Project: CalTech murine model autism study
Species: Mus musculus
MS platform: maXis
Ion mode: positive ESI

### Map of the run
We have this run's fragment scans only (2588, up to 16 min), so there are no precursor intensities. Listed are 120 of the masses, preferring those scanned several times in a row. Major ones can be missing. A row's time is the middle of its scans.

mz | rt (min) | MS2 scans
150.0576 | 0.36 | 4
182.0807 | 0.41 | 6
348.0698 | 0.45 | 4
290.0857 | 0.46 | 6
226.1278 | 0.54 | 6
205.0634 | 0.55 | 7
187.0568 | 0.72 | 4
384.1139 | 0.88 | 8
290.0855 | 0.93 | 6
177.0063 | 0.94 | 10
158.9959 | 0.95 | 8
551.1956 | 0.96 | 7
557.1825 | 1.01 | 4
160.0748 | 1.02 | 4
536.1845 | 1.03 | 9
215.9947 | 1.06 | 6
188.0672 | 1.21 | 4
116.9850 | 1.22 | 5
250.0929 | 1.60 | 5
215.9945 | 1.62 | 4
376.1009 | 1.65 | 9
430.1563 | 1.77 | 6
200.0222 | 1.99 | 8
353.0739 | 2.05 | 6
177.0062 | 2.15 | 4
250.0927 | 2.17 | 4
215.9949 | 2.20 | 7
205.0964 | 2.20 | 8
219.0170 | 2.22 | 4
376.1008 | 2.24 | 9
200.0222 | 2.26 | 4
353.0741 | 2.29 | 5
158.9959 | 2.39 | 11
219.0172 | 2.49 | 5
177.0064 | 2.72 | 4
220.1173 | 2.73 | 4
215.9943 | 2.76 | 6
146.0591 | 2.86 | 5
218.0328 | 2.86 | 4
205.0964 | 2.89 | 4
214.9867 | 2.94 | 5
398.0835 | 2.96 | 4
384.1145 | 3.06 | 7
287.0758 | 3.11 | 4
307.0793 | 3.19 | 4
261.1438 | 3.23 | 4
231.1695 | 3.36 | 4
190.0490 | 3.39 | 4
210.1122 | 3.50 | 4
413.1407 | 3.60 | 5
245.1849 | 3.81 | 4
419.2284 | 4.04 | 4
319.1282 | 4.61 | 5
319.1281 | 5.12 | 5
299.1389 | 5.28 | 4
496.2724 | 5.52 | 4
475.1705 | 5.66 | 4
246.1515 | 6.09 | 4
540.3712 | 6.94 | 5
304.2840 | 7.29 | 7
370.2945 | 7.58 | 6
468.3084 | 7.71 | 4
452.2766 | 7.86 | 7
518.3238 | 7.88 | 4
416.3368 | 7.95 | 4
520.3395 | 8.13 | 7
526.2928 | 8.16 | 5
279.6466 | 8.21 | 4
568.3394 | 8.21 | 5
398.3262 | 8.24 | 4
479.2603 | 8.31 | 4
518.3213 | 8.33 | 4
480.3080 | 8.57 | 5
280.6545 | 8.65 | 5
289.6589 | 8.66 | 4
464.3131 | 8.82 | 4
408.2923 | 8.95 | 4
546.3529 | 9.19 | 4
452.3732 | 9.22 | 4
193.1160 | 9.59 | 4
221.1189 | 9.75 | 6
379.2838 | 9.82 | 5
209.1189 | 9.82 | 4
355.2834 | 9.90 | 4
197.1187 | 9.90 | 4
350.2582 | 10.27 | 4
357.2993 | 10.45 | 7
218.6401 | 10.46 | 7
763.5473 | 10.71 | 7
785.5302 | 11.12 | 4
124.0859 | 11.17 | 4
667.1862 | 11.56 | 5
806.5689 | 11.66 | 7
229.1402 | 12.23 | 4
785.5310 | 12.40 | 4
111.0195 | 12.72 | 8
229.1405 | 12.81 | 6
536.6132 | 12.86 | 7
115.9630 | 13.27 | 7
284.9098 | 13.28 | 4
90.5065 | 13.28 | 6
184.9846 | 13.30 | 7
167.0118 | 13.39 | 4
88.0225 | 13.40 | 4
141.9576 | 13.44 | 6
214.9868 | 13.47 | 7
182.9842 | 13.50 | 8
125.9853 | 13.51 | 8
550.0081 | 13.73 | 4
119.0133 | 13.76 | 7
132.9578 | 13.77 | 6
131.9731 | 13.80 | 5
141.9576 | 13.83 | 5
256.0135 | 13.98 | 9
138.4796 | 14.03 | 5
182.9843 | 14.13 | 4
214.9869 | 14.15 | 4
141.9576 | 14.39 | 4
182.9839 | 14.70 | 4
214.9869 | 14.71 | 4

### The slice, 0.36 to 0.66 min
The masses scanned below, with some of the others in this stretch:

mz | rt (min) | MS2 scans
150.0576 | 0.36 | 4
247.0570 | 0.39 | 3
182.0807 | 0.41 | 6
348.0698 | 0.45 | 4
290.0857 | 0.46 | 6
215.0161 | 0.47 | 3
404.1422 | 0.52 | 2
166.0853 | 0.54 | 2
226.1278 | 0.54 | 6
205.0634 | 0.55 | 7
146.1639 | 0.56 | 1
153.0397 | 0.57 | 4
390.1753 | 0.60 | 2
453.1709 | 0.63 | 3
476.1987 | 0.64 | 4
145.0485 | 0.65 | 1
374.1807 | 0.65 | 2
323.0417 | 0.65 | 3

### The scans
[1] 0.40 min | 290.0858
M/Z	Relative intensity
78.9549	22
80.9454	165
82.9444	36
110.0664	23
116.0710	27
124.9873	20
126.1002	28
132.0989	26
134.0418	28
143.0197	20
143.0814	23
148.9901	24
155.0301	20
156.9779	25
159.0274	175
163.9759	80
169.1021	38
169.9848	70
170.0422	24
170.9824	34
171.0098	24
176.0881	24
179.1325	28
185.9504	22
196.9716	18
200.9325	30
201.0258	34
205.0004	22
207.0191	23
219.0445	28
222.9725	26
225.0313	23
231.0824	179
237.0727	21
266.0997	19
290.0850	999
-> Ion formula C10H13N5NaO4+; adduct and structure open. This ion alone may not settle the call.

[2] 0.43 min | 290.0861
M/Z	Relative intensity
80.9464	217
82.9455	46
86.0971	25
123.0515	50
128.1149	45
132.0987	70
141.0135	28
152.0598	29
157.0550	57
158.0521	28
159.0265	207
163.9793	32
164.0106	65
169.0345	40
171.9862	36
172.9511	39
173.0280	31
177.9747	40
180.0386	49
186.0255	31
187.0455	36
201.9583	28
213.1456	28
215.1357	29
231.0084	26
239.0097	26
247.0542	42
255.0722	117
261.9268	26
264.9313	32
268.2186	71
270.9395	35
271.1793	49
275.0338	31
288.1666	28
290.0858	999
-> Tentative composition C10H13N5NaO4+. This ion alone may not settle the call.

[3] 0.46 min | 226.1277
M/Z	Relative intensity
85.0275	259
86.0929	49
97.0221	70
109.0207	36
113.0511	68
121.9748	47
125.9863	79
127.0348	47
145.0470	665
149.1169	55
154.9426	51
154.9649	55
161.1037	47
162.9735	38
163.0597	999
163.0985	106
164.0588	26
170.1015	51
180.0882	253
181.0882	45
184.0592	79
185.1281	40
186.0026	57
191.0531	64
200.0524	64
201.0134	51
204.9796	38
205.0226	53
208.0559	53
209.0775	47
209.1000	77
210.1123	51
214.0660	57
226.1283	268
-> Tentative composition C8H20NO6+. This scan alone may not settle the call.
Structure candidates for C8H16O6 [M+NH4]+, most likely first: Eleutheroside C, CCOC1OC(CO)C(O)C(O)C1O 30%; Ethyl alpha-fructofuranoside, CCOC1(CO)OC(CO)C(O)C1O 3%; not listed 67%
Fragment ions: 85.0275 = C4H5O2+; 149.1169 = C7H17O3+ (CH3NO3 lost); 163.0597 = C6H11O5+; 209.1000 = C8H17O6+ (NH3 lost); 226.1283 = C8H20NO6+ (precursor)

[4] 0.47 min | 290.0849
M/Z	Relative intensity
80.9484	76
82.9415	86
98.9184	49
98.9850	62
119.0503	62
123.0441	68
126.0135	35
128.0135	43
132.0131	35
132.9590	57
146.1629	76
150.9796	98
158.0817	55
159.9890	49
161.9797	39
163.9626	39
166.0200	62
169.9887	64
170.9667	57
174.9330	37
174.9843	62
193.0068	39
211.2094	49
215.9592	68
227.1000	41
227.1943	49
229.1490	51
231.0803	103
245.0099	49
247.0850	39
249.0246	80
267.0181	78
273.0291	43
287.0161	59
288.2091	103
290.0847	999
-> Ion formula C10H13N5NaO4+; adduct and structure open. This ion alone may not settle the call.

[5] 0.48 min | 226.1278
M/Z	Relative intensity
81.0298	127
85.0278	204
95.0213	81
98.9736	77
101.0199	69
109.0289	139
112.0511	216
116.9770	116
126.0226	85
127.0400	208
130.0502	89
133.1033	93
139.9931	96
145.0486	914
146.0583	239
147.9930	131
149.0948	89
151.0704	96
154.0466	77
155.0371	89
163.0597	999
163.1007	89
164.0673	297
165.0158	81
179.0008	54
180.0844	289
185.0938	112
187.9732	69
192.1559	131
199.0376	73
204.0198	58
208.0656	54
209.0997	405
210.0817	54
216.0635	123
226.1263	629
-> [M+NH4]+ of C8H16O6; a weak lead is Eleutheroside C, CCOC1OC(CO)C(O)C(O)C1O or something close to it.
Fragment ions: 85.0278 = C4H5O2+; 145.0486 = C6H9O4+; 163.0597 = C6H11O5+; 226.1263 = C8H20NO6+ (precursor)

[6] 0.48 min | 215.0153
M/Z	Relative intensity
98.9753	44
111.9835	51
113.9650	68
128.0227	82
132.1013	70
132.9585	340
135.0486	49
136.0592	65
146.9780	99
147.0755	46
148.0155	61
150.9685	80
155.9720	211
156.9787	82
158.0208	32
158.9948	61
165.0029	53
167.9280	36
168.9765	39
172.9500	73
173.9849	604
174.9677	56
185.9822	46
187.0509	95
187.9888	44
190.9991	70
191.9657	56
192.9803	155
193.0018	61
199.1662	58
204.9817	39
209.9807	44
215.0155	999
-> Likely inorganic or metal-containing ion.

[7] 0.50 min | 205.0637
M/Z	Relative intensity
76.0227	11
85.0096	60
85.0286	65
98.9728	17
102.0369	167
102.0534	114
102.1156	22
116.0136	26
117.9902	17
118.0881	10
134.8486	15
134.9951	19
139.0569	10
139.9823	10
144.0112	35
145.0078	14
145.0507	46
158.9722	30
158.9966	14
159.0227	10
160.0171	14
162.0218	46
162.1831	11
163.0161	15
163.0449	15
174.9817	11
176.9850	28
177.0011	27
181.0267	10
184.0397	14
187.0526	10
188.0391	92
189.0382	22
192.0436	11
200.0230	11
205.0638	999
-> C7H13N2O3S+; most likely C7H12N2O3S as [M+H]+. No structure assigned. Class: Carboxylic acids and derivatives. This scan alone may not settle the call.
Structure candidates for C7H12N2O3S [M+H]+, most likely first: 2-[(2-methyl-1,3-thiazolidine-4-carbonyl)amino]acetic acid, CC1NC(C(=O)NCC(=O)O)CS1 27%; not listed 73%
Fragment ions: 85.0096 = C4H5S+; 85.0286 = C4H5O2+; 102.0369 = C4H8NS+; 102.0534 = C4H8NO2+; 144.0112 = C5H6NO2S+ (C2H7NO lost); 162.0218 = C5H8NO3S+ (C2H5N lost); 163.0161 = C4H7N2O3S+ (C3H6 lost); 187.0526 = C7H11N2O2S+ (H2O lost); 205.0638 = C7H13N2O3S+ (precursor)

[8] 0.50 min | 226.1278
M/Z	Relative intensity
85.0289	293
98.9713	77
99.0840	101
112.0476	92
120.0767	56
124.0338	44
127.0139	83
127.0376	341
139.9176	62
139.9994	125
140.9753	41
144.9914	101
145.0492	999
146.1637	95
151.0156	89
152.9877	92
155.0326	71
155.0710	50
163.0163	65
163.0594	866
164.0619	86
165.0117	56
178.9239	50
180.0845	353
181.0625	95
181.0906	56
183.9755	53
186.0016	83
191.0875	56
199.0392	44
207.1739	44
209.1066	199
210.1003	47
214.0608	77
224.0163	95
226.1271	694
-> Tentative composition C8H20NO6+.
Fragment ions: 85.0289 = C4H5O2+; 127.0376 = C6H7O3+; 145.0492 = C6H9O4+; 163.0594 = C6H11O5+; 226.1271 = C8H20NO6+ (precursor)

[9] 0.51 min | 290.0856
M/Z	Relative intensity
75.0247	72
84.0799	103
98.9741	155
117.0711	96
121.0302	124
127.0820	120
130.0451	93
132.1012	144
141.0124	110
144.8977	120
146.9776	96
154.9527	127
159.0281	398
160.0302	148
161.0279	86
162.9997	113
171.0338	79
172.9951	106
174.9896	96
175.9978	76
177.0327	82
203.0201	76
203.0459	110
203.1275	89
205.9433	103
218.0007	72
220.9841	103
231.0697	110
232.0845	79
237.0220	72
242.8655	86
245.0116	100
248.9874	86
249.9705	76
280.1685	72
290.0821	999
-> By mass alone: 159.0281 C6H7O5+, 132.1012 C6H14NO2+, 84.0799 C5H10N+. Possible markers: 84.0799 (lysine or pipecolate immonium).

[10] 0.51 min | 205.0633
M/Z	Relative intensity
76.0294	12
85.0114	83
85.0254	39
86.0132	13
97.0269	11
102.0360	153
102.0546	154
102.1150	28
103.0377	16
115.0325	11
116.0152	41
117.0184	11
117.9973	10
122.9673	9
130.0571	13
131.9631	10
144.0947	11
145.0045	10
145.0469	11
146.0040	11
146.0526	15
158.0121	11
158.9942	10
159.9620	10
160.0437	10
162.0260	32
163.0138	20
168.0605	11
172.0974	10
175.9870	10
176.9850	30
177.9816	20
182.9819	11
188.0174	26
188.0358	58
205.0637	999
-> C7H13N2O3S+; most likely C7H12N2O3S as [M+H]+. No structure assigned. Class: Carboxylic acids and derivatives. This scan alone may not settle the call.
Structure candidates for C7H12N2O3S [M+H]+, most likely first: 2-[(2-methyl-1,3-thiazolidine-4-carbonyl)amino]acetic acid, CC1NC(C(=O)NCC(=O)O)CS1 27%; not listed 73%
Fragment ions: 97.0269 = C5H5O2+; 102.0360 = C4H8NS+; 102.0546 = C4H8NO2+; 115.0325 = C4H7N2S+ (C3H6O3 lost); 116.0152 = C4H6NOS+ (C3H7NO2 lost); 188.0358 = C7H10NO3S+ (NH3 lost); 205.0637 = C7H13N2O3S+ (precursor)

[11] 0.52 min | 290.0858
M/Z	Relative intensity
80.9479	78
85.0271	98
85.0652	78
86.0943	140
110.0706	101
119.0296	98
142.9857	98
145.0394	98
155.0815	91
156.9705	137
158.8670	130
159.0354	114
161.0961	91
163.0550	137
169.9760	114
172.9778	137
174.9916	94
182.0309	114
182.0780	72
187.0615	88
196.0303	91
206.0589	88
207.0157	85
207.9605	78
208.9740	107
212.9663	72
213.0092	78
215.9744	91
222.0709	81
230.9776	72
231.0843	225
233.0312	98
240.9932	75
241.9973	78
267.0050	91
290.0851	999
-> Tentative composition C10H13N5NaO4+. This ion alone may not settle the call.

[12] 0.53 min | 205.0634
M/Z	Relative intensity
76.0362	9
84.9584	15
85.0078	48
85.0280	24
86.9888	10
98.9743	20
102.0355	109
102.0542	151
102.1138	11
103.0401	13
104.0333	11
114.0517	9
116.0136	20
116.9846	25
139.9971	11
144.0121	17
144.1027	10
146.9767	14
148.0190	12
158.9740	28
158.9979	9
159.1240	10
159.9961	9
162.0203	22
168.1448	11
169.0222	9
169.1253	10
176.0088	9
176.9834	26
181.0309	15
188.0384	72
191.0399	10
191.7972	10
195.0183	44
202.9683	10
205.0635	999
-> Ion formula C7H13N2O3S+; adduct and structure open. This scan alone may not settle the call.

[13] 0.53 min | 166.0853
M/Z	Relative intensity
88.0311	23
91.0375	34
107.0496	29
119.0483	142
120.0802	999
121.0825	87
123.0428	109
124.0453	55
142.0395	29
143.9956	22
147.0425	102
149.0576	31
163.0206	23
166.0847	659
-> Likely Phenylalanine, NC(Cc1ccccc1)C(=O)O (C9H11NO2, [M+H]+). This scan alone may not settle the call.
Structure candidates for C9H11NO2 [M+H]+, most likely first: Phenylalanine, NC(Cc1ccccc1)C(=O)O 88%; not listed 12%
Fragment ions: 119.0483 = C8H7O+ (CH5NO lost); 120.0802 = C8H10N+ phenylalanine immonium; 123.0428 = C7H7O2+ (C2H5N lost); 166.0847 = C9H12NO2+ (precursor)

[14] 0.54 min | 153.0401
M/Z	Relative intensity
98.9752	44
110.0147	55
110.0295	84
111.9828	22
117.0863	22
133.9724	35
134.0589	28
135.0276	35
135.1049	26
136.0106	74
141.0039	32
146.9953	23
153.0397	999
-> C5H5N4O2+; most likely C5H4N4O2 as [M+H]+. No structure assigned.

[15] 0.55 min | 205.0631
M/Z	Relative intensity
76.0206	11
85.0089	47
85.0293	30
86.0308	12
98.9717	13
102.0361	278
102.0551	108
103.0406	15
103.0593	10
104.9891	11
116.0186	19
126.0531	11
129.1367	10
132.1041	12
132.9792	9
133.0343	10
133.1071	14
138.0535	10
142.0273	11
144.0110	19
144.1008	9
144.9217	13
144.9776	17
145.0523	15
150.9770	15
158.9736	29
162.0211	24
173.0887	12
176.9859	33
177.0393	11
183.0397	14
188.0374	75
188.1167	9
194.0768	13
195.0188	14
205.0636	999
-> C7H13N2O3S+; most likely C7H12N2O3S as [M+H]+. No structure assigned. Class: Carboxylic acids and derivatives. This scan alone may not settle the call.
Structure candidates for C7H12N2O3S [M+H]+, most likely first: 2-[(2-methyl-1,3-thiazolidine-4-carbonyl)amino]acetic acid, CC1NC(C(=O)NCC(=O)O)CS1 27%; not listed 73%
Fragment ions: 76.0206 = C2H6NS+; 102.0361 = C4H8NS+; 102.0551 = C4H8NO2+; 144.0110 = C5H6NO2S+ (C2H7NO lost); 162.0211 = C5H8NO3S+ (C2H5N lost); 188.0374 = C7H10NO3S+ (NH3 lost); 205.0636 = C7H13N2O3S+ (precursor)

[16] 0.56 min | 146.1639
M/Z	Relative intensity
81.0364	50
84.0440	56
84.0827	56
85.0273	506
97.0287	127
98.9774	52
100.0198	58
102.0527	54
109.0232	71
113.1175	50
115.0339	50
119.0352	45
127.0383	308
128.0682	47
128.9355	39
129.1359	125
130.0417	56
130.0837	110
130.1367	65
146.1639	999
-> Mass differences fit NH3 to 129.1359.

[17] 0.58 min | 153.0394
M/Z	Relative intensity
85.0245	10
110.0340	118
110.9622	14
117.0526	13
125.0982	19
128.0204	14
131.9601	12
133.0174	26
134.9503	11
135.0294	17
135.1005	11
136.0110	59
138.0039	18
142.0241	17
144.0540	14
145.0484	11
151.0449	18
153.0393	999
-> Mass differences fit H2O to 135.0294, HNCO to 110.0340. By mass alone: 135.0294 C5H3N4O+, 110.0340 C4H4N3O+.

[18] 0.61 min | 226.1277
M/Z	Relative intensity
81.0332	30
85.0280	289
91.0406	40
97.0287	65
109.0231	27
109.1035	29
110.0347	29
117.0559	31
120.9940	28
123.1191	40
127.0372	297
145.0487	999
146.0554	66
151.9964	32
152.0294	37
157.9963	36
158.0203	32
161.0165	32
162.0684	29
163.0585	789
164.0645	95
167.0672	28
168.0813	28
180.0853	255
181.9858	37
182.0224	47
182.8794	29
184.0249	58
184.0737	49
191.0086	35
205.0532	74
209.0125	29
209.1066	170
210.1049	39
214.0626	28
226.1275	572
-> Tentative composition C8H20NO6+. This scan alone may not settle the call.
Fragment ions: 85.0280 = C4H5O2+; 97.0287 = C5H5O2+; 127.0372 = C6H7O3+; 145.0487 = C6H9O4+; 163.0585 = C6H11O5+; 180.0853 = C6H14NO5+ (C2H6O lost); 226.1275 = C8H20NO6+ (precursor)

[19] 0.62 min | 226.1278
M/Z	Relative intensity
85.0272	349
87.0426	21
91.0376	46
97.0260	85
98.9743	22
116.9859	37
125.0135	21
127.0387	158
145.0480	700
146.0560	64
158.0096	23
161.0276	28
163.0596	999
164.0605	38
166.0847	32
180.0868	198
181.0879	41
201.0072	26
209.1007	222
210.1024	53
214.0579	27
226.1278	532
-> [M+NH4]+ of C8H16O6; a weak lead is Eleutheroside C, CCOC1OC(CO)C(O)C(O)C1O or something close to it. Class: Organooxygen compounds.
Fragment ions: 85.0272 = C4H5O2+; 91.0376 = C3H7O3+; 127.0387 = C6H7O3+; 145.0480 = C6H9O4+; 163.0596 = C6H11O5+; 209.1007 = C8H17O6+ (NH3 lost); 226.1278 = C8H20NO6+ (precursor)

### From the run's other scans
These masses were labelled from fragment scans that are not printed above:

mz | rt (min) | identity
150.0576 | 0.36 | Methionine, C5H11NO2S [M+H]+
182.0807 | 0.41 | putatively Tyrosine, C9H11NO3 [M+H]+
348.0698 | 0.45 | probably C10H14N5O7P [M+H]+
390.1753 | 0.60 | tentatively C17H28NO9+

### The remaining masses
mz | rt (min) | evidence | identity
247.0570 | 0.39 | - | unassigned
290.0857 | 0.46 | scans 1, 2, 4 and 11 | probably C10H13N5NaO4+
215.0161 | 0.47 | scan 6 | probably an inorganic or metal-containing ion
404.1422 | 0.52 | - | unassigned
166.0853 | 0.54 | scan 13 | likely Phenylalanine, C9H11NO2 [M+H]+
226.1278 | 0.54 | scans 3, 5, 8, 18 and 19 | tentatively Eleutheroside C or an isomer, C8H16O6 [M+NH4]+
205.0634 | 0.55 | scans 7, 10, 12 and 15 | probably C7H12N2O3S [M+H]+
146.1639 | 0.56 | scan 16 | unassigned
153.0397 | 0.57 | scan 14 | probably C5H4N4O2 [M+H]+
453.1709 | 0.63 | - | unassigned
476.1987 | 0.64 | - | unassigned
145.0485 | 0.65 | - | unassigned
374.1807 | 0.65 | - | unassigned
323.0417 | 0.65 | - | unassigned